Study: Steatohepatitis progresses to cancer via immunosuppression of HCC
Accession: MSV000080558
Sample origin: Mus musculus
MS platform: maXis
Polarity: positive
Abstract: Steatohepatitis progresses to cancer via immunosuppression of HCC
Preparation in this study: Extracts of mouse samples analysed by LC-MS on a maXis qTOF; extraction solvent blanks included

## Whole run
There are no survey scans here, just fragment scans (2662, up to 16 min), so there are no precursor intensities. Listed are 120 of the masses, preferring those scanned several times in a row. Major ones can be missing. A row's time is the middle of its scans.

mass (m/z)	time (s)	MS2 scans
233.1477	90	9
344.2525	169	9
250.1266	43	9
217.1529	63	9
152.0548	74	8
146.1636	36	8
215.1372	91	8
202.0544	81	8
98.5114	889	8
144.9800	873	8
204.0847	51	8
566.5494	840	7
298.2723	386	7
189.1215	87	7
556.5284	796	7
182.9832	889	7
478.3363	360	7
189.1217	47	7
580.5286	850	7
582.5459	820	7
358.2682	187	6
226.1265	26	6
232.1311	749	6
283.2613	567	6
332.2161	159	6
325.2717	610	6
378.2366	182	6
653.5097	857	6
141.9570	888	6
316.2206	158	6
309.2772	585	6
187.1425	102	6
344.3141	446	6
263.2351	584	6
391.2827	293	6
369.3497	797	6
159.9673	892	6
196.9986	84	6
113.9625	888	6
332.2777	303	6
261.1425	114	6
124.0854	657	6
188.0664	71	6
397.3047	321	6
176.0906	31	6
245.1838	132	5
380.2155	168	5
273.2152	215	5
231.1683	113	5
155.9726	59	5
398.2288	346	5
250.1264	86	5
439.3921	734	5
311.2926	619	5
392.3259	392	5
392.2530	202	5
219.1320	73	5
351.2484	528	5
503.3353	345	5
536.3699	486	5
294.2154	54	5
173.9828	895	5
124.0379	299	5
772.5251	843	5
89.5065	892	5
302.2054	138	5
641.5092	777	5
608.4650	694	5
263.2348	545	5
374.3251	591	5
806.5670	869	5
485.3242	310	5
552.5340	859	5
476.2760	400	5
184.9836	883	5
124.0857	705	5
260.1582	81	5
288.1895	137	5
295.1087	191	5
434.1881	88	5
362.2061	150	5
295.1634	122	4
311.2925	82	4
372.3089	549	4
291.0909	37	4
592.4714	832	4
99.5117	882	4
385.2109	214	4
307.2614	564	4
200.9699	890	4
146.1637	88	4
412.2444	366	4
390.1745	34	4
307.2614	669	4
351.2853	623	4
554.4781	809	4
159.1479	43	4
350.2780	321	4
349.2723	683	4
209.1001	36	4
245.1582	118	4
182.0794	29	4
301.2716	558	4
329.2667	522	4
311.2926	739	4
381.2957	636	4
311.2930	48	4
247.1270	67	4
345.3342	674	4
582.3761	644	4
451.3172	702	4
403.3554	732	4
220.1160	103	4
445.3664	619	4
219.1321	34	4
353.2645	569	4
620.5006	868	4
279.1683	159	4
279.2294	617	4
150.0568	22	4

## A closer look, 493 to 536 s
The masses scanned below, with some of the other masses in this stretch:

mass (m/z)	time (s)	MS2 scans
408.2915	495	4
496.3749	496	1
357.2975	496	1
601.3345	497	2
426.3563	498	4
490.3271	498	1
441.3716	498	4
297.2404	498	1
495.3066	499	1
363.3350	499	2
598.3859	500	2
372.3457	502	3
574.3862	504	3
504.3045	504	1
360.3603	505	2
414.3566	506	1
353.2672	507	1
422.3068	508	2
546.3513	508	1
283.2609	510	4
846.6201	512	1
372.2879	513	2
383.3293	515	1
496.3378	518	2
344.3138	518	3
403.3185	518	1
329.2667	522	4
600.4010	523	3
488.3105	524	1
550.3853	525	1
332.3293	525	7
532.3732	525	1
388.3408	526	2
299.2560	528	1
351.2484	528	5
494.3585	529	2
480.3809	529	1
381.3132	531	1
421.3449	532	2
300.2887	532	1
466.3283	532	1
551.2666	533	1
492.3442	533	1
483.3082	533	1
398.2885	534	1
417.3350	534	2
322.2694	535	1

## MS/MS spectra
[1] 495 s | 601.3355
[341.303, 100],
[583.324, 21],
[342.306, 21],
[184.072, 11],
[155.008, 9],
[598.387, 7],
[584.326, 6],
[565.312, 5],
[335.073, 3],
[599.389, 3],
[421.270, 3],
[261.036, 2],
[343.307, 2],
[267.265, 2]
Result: Likely the lipid LPI 18:0 (C27H53O12P, [M+H]+). (p = 0.79).
Peak formulas, by exact mass:
155.008 C3H8O5P+
341.303 C21H41O3+
565.312 C27H50O10P+ (2 H2O lost)
583.324 C27H52O11P+ (H2O lost)

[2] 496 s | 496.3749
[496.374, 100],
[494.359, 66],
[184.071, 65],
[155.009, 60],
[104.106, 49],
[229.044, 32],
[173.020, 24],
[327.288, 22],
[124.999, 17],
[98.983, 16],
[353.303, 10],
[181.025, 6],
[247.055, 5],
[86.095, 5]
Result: Ion formula C25H55NO6P+; adduct and structure open. (p = 0.91). Class: Glycerophospholipids. This scan alone may not settle the call.
Peak formulas, by exact mass:
86.095 C5H12N+
98.983 H4O4P+
104.106 C5H14NO+
124.999 C2H6O4P+
155.009 C3H8O5P+
184.071 C5H15NO4P+
327.288 C20H39O3+
353.303 C22H41O3+
496.374 C25H55NO6P+ (precursor)

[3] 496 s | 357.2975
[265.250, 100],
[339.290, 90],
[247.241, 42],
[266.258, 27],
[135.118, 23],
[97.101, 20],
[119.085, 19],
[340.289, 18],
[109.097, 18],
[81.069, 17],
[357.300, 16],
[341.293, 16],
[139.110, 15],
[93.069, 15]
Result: [M+H]+ of C21H40O4. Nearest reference: MG 18:1; the fit is partial. Belongs to monoacylglycerol.
Peak formulas, by exact mass:
81.069 C6H9+
93.069 C7H9+
97.101 C7H13+
139.110 C9H15O+
247.241 C18H31+
265.250 C18H33O+ (C3H8O3 lost)
339.290 C21H39O3+ (H2O lost)
357.300 C21H41O4+ (precursor)

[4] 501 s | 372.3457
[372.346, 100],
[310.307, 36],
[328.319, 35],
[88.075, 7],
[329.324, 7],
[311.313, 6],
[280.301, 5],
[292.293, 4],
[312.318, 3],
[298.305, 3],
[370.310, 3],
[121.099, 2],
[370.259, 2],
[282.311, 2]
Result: Ion formula C22H46NO3+; adduct and structure open. (p = 0.99).
Peak formulas, by exact mass:
88.075 C4H10NO+
121.099 C9H13+
282.311 C19H40N+ (C3H6O3 lost)
298.305 C19H40NO+ (C3H6O2 lost)
310.307 C20H40NO+ (C2H6O2 lost)
328.319 C20H42NO2+ (C2H4O lost)
372.346 C22H46NO3+ (precursor)

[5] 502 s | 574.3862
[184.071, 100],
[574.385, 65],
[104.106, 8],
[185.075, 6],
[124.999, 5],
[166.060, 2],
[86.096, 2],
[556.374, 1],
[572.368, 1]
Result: Lipid: LPC 22:3 (C30H56NO7P, [M+H]+).
Peak formulas, by exact mass:
104.106 C5H14NO+
124.999 C2H6O4P+
184.071 C5H15NO4P+
574.385 C30H57NO7P+ (precursor)

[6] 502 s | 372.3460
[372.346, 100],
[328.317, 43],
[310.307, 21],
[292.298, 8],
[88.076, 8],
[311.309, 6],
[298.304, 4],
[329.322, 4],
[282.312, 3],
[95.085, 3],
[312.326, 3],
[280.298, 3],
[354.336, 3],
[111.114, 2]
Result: Ion formula C22H46NO3+; adduct and structure open. (p = 0.99).
Peak formulas, by exact mass:
88.076 C4H10NO+
95.085 C7H11+
280.298 C19H38N+ (C3H8O3 lost)
282.312 C19H40N+ (C3H6O3 lost)
292.298 C20H38N+
310.307 C20H40NO+ (C2H6O2 lost)
312.326 C20H42NO+ (C2H4O2 lost)
328.317 C20H42NO2+ (C2H4O lost)
354.336 C22H44NO2+ (H2O lost)
372.346 C22H46NO3+ (precursor)

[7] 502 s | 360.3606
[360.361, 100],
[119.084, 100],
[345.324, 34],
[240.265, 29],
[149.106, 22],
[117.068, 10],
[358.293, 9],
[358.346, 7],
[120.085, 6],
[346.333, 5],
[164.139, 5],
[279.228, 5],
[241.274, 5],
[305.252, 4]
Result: Ion formula probably C25H46N+. (p = 0.73).
Peak formulas, by exact mass:
117.068 C9H9+
119.084 C9H11+
240.265 C16H34N+
360.361 C25H46N+ (precursor)

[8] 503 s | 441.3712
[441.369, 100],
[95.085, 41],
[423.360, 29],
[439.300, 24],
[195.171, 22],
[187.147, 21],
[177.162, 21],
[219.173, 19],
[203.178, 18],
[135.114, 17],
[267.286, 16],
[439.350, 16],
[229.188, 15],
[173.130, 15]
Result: Ion formula C30H49O2+; adduct and structure open. (p = 0.97).
Peak formulas, by exact mass:
95.085 C7H11+
135.114 C10H15+
173.130 C13H17+
177.162 C13H21+
187.147 C14H19+
195.171 C13H23O+
203.178 C15H23+
219.173 C15H23O+
423.360 C30H47O+ (H2O lost)
441.369 C30H49O2+ (precursor)

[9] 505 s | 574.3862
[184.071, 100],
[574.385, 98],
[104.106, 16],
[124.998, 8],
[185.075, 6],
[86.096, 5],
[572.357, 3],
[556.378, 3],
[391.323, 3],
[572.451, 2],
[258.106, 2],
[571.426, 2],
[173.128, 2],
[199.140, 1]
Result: Level 3: LPC 22:3 | C30H56NO7P | [M+H]+.
Peak formulas, by exact mass:
86.096 C5H12N+
104.106 C5H14NO+
124.998 C2H6O4P+
184.071 C5H15NO4P+
574.385 C30H57NO7P+ (precursor)

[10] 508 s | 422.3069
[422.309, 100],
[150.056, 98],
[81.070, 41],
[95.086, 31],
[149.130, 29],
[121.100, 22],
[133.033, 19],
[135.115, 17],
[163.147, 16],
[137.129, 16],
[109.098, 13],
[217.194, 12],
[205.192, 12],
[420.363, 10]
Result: Ion formula probably C25H44NO2S+. (p = 0.54).
Candidates for C25H43NO2S [M+H]+, with the chance of each:
CSCCC(NCC=C(C)CCC=C(C)CCC=C(C)CCC=C(C)C)C(=O)O (in silico) (12%)
none of these (88%)
Peak formulas, by exact mass:
81.070 C6H9+
95.086 C7H11+
121.100 C9H13+
135.115 C10H15+
149.130 C11H17+
150.056 C5H12NO2S+
163.147 C12H19+
205.192 C15H25+
217.194 C16H25+
422.309 C25H44NO2S+ (precursor)

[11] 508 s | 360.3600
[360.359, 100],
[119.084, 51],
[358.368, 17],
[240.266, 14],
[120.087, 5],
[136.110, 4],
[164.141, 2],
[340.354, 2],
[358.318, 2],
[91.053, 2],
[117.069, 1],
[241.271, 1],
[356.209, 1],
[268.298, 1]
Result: [M]+ of C25H46N; a weak lead is (4-ethylphenyl)methyl-dimethyl-tetradecylazanium, CCCCCCCCCCCCCC[N+](C)(C)Cc1ccc(CC)cc1 or something close to it. (p = 0.58). Class: Benzene and substituted derivatives.
Peak formulas, by exact mass:
119.084 C9H11+
136.110 C9H14N+
164.141 C11H18N+
240.266 C16H34N+
360.359 C25H46N+ (precursor)

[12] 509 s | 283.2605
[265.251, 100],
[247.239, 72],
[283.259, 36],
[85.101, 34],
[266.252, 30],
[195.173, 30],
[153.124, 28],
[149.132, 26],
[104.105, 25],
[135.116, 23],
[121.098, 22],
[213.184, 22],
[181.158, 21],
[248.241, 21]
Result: Ion formula C18H35O2+; adduct and structure open. (p = 0.97).
Peak formulas, by exact mass:
85.101 C6H13+
121.098 C9H13+
135.116 C10H15+
149.132 C11H17+
153.124 C10H17O+
181.158 C12H21O+
195.173 C13H23O+ (C5H12O lost)
213.184 C13H25O2+ (C5H10 lost)
247.239 C18H31+ (2 H2O lost)
265.251 C18H33O+ (H2O lost)
283.259 C18H35O2+ (precursor)

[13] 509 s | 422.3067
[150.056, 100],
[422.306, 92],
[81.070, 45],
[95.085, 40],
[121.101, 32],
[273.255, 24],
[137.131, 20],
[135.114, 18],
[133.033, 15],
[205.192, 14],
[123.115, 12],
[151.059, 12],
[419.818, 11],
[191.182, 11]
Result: Ion formula probably C25H44NO2S+. (p = 0.54).
Candidates for C25H43NO2S [M+H]+, with the chance of each:
CSCCC(NCC=C(C)CCC=C(C)CCC=C(C)CCC=C(C)C)C(=O)O (in silico) (12%)
none of these (88%)
Peak formulas, by exact mass:
81.070 C6H9+
95.085 C7H11+
121.101 C9H13+
123.115 C9H15+
137.131 C10H17+
150.056 C5H12NO2S+
205.192 C15H25+
273.255 C20H33+
422.306 C25H44NO2S+ (precursor)

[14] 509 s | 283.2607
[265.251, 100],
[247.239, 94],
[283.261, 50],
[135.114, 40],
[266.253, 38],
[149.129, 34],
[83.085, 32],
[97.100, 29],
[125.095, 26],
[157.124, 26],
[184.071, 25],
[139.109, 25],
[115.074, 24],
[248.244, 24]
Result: Ion formula C18H35O2+; adduct and structure open. (p = 1.00).
Peak formulas, by exact mass:
83.085 C6H11+
97.100 C7H13+
115.074 C6H11O2+
125.095 C8H13O+
135.114 C10H15+
139.109 C9H15O+
247.239 C18H31+ (2 H2O lost)
265.251 C18H33O+ (H2O lost)
283.261 C18H35O2+ (precursor)

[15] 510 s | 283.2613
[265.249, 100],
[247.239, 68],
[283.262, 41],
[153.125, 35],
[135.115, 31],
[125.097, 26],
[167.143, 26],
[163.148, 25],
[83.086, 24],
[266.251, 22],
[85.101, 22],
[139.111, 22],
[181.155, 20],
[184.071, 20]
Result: Precursor loses H2O to 265.249, 2 H2O to 247.239. Fragments with one fitting formula: 125.097 C8H13O+, 85.101 C6H13+, 83.086 C6H11+.

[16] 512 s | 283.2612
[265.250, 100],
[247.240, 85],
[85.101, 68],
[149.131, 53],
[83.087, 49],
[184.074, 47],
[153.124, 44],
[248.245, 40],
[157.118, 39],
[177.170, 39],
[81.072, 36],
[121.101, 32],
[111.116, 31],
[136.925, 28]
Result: Precursor loses H2O to 265.250, 2 H2O to 247.240. Formula candidates: C18H35O2+ 0.92. The first would be C18H34O2 as [M+H]+. Under C18H35O2+: assigned product ions: 265.250 C18H33O+, 247.240 C18H31+, 153.124 C10H17O+, 149.131 C11H17+, 121.101 C9H13+, 111.116 C8H15+, 85.101 C6H13+, 83.087 C6H11+.

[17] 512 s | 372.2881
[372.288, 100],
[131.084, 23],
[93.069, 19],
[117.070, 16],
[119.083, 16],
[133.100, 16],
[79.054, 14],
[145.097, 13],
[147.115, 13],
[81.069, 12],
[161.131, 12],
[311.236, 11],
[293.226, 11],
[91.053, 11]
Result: A weak lead: NAE 22:6, C24H37NO2, [M+H]+. (p = 0.66).
Peak formulas, by exact mass:
79.054 C6H7+
81.069 C6H9+
91.053 C7H7+
93.069 C7H9+
117.070 C9H9+
119.083 C9H11+
131.084 C10H11+
133.100 C10H13+
147.115 C11H15+
161.131 C12H17+
293.226 C22H29+
311.236 C22H31O+ (C2H7NO lost)
372.288 C24H38NO2+ (precursor)

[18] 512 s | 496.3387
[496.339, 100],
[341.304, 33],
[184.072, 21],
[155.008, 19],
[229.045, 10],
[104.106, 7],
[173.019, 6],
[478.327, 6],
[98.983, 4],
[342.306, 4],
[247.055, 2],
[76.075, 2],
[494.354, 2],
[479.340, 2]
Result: [M+H]+ of LPC 16:0, C24H50NO7P (rule-based lipid annotation).
Peak formulas, by exact mass:
76.075 C3H10NO+
98.983 H4O4P+
104.106 C5H14NO+
155.008 C3H8O5P+
173.019 C3H10O6P+
184.072 C5H15NO4P+
341.304 C21H41O3+
478.327 C24H49NO6P+ (H2O lost)
496.339 C24H51NO7P+ (precursor)

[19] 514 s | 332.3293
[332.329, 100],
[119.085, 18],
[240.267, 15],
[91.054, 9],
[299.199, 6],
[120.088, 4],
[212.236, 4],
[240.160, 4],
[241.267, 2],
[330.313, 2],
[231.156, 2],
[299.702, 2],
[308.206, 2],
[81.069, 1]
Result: Ion formula C23H42N+; adduct and structure open. (p = 1.00). Class: Benzene and substituted derivatives.
Peak formulas, by exact mass:
81.069 C6H9+
91.054 C7H7+
119.085 C9H11+
212.236 C14H30N+
240.267 C16H34N+ (C7H8 lost)
332.329 C23H42N+ (precursor)

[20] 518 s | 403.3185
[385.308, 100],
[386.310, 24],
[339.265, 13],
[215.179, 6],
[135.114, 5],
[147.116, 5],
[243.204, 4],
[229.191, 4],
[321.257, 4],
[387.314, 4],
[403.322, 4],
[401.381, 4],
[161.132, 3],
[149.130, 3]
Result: Ion formula C26H43O3+; adduct and structure open. (p = 1.00). Class: Steroids and steroid derivatives.
Peak formulas, by exact mass:
135.114 C10H15+
147.116 C11H15+
215.179 C16H23+
229.191 C17H25+
321.257 C24H33+
339.265 C24H35O+
385.308 C26H41O2+ (H2O lost)

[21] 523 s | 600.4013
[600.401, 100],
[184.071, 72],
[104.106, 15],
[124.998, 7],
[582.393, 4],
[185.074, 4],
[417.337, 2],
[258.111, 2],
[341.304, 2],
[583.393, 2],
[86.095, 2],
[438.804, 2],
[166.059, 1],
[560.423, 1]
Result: [M+H]+ of LPC 24:4, C32H58NO7P (rule-based lipid annotation).
Peak formulas, by exact mass:
104.106 C5H14NO+
124.998 C2H6O4P+
184.071 C5H15NO4P+
582.393 C32H57NO6P+ (H2O lost)
600.401 C32H59NO7P+ (precursor)

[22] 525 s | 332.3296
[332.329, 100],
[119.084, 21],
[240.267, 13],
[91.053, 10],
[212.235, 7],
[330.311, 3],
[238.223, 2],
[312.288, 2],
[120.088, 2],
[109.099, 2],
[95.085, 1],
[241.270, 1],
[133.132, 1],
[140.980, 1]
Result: Ion formula C23H42N+; adduct and structure open. (p = 1.00). Class: Benzene and substituted derivatives.
Peak formulas, by exact mass:
91.053 C7H7+
95.085 C7H11+
109.099 C8H13+
119.084 C9H11+
212.235 C14H30N+
240.267 C16H34N+ (C7H8 lost)
332.329 C23H42N+ (precursor)

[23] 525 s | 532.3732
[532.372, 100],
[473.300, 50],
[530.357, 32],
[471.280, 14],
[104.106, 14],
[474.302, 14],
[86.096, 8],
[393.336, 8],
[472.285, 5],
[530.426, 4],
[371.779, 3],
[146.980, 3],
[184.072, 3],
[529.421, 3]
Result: A weak lead: LPC O-18:0, C26H56NO6P, [M+Na]+. (p = 0.63).
Peak formulas, by exact mass:
86.096 C5H12N+
104.106 C5H14NO+
146.980 C2H5NaO4P+
393.336 C25H45O3+
473.300 C23H47NaO6P+ (C3H9N lost)
532.372 C26H56NNaO6P+ (precursor)

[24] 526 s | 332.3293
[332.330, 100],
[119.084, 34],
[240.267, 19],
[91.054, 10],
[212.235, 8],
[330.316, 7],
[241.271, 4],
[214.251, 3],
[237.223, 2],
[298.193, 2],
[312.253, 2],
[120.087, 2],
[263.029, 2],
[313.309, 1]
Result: Ion formula C23H42N+; adduct and structure open. (p = 1.00). Class: Benzene and substituted derivatives.
Peak formulas, by exact mass:
91.054 C7H7+
119.084 C9H11+
212.235 C14H30N+
214.251 C14H32N+
240.267 C16H34N+ (C7H8 lost)
332.330 C23H42N+ (precursor)

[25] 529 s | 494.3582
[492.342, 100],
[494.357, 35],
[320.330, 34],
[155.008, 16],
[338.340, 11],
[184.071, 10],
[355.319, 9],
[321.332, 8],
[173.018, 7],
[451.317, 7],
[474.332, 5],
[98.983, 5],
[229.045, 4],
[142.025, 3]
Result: Ion formula probably C25H53NO6P+.

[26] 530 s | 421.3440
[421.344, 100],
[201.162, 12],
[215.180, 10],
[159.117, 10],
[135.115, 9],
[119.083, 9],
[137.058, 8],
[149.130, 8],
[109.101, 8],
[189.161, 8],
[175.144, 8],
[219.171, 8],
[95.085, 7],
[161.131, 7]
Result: Ion formula C30H45O+; adduct and structure open. (p = 1.00).
Peak formulas, by exact mass:
95.085 C7H11+
109.101 C8H13+
135.115 C10H15+
149.130 C11H17+
159.117 C12H15+
161.131 C12H17+
189.161 C14H21+
201.162 C15H21+
215.180 C16H23+
219.171 C15H23O+
421.344 C30H45O+ (precursor)

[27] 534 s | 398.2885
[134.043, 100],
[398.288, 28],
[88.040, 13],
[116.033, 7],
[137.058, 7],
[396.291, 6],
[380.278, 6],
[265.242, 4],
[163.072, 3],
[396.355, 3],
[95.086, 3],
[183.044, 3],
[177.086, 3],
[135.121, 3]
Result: Ion C22H40NO5+, likely [M+H]+ of C22H39NO5; structure open. (p = 0.93). Class: Carboxylic acids and derivatives.
Peak formulas, by exact mass:
88.040 C3H6NO2+
116.033 C4H6NO3+
134.043 C4H8NO4+
137.058 C8H9O2+
380.278 C22H38NO4+ (H2O lost)
398.288 C22H40NO5+ (precursor)

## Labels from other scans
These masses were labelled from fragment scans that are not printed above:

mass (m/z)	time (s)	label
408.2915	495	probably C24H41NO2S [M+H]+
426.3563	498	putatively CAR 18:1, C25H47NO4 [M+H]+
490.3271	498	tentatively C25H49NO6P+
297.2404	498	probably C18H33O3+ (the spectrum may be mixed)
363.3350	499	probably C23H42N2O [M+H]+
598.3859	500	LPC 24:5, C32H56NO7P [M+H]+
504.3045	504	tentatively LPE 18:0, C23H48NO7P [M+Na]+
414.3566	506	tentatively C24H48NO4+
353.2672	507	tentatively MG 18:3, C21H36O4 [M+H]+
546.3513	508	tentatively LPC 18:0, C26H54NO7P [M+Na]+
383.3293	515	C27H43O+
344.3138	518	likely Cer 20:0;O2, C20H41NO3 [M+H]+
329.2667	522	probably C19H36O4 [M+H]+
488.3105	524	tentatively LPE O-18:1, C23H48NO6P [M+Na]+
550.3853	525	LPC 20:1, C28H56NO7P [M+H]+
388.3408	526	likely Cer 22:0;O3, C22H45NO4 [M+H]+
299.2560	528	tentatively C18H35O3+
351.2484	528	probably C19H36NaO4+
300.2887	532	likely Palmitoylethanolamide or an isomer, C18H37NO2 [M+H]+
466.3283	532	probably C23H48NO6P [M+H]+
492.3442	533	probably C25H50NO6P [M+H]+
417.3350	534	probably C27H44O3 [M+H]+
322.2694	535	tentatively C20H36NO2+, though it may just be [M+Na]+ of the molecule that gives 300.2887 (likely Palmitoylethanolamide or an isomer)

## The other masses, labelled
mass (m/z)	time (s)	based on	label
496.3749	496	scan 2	probably C25H55NO6P+
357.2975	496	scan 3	tentatively MG 18:1 or an isomer, C21H40O4 [M+H]+
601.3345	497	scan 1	likely LPI 18:0, C27H53O12P [M+H]+
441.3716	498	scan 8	C30H49O2+
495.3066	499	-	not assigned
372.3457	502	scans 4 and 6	C22H46NO3+
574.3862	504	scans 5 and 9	LPC 22:3, C30H56NO7P [M+H]+
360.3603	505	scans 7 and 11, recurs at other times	tentatively (4-ethylphenyl)methyl-dimethyl-tetradecylazanium or an isomer, C25H46N [M]+, usually a lab contaminant (perhaps background, or a peak's tail)
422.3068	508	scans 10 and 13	tentatively C25H44NO2S+
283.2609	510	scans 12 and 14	C18H35O2+
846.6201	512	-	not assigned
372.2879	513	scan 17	tentatively NAE 22:6, C24H37NO2 [M+H]+
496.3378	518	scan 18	LPC 16:0, C24H50NO7P [M+H]+
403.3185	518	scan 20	C26H43O3+
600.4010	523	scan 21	LPC 24:4, C32H58NO7P [M+H]+
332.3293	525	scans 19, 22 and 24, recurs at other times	C23H42N+ (perhaps background, or a peak's tail)
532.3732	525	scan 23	tentatively LPC O-18:0, C26H56NO6P [M+Na]+
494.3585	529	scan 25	tentatively C25H53NO6P+
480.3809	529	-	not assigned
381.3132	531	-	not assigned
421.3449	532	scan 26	C30H45O+
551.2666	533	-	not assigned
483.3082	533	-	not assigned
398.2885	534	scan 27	probably C22H39NO5 [M+H]+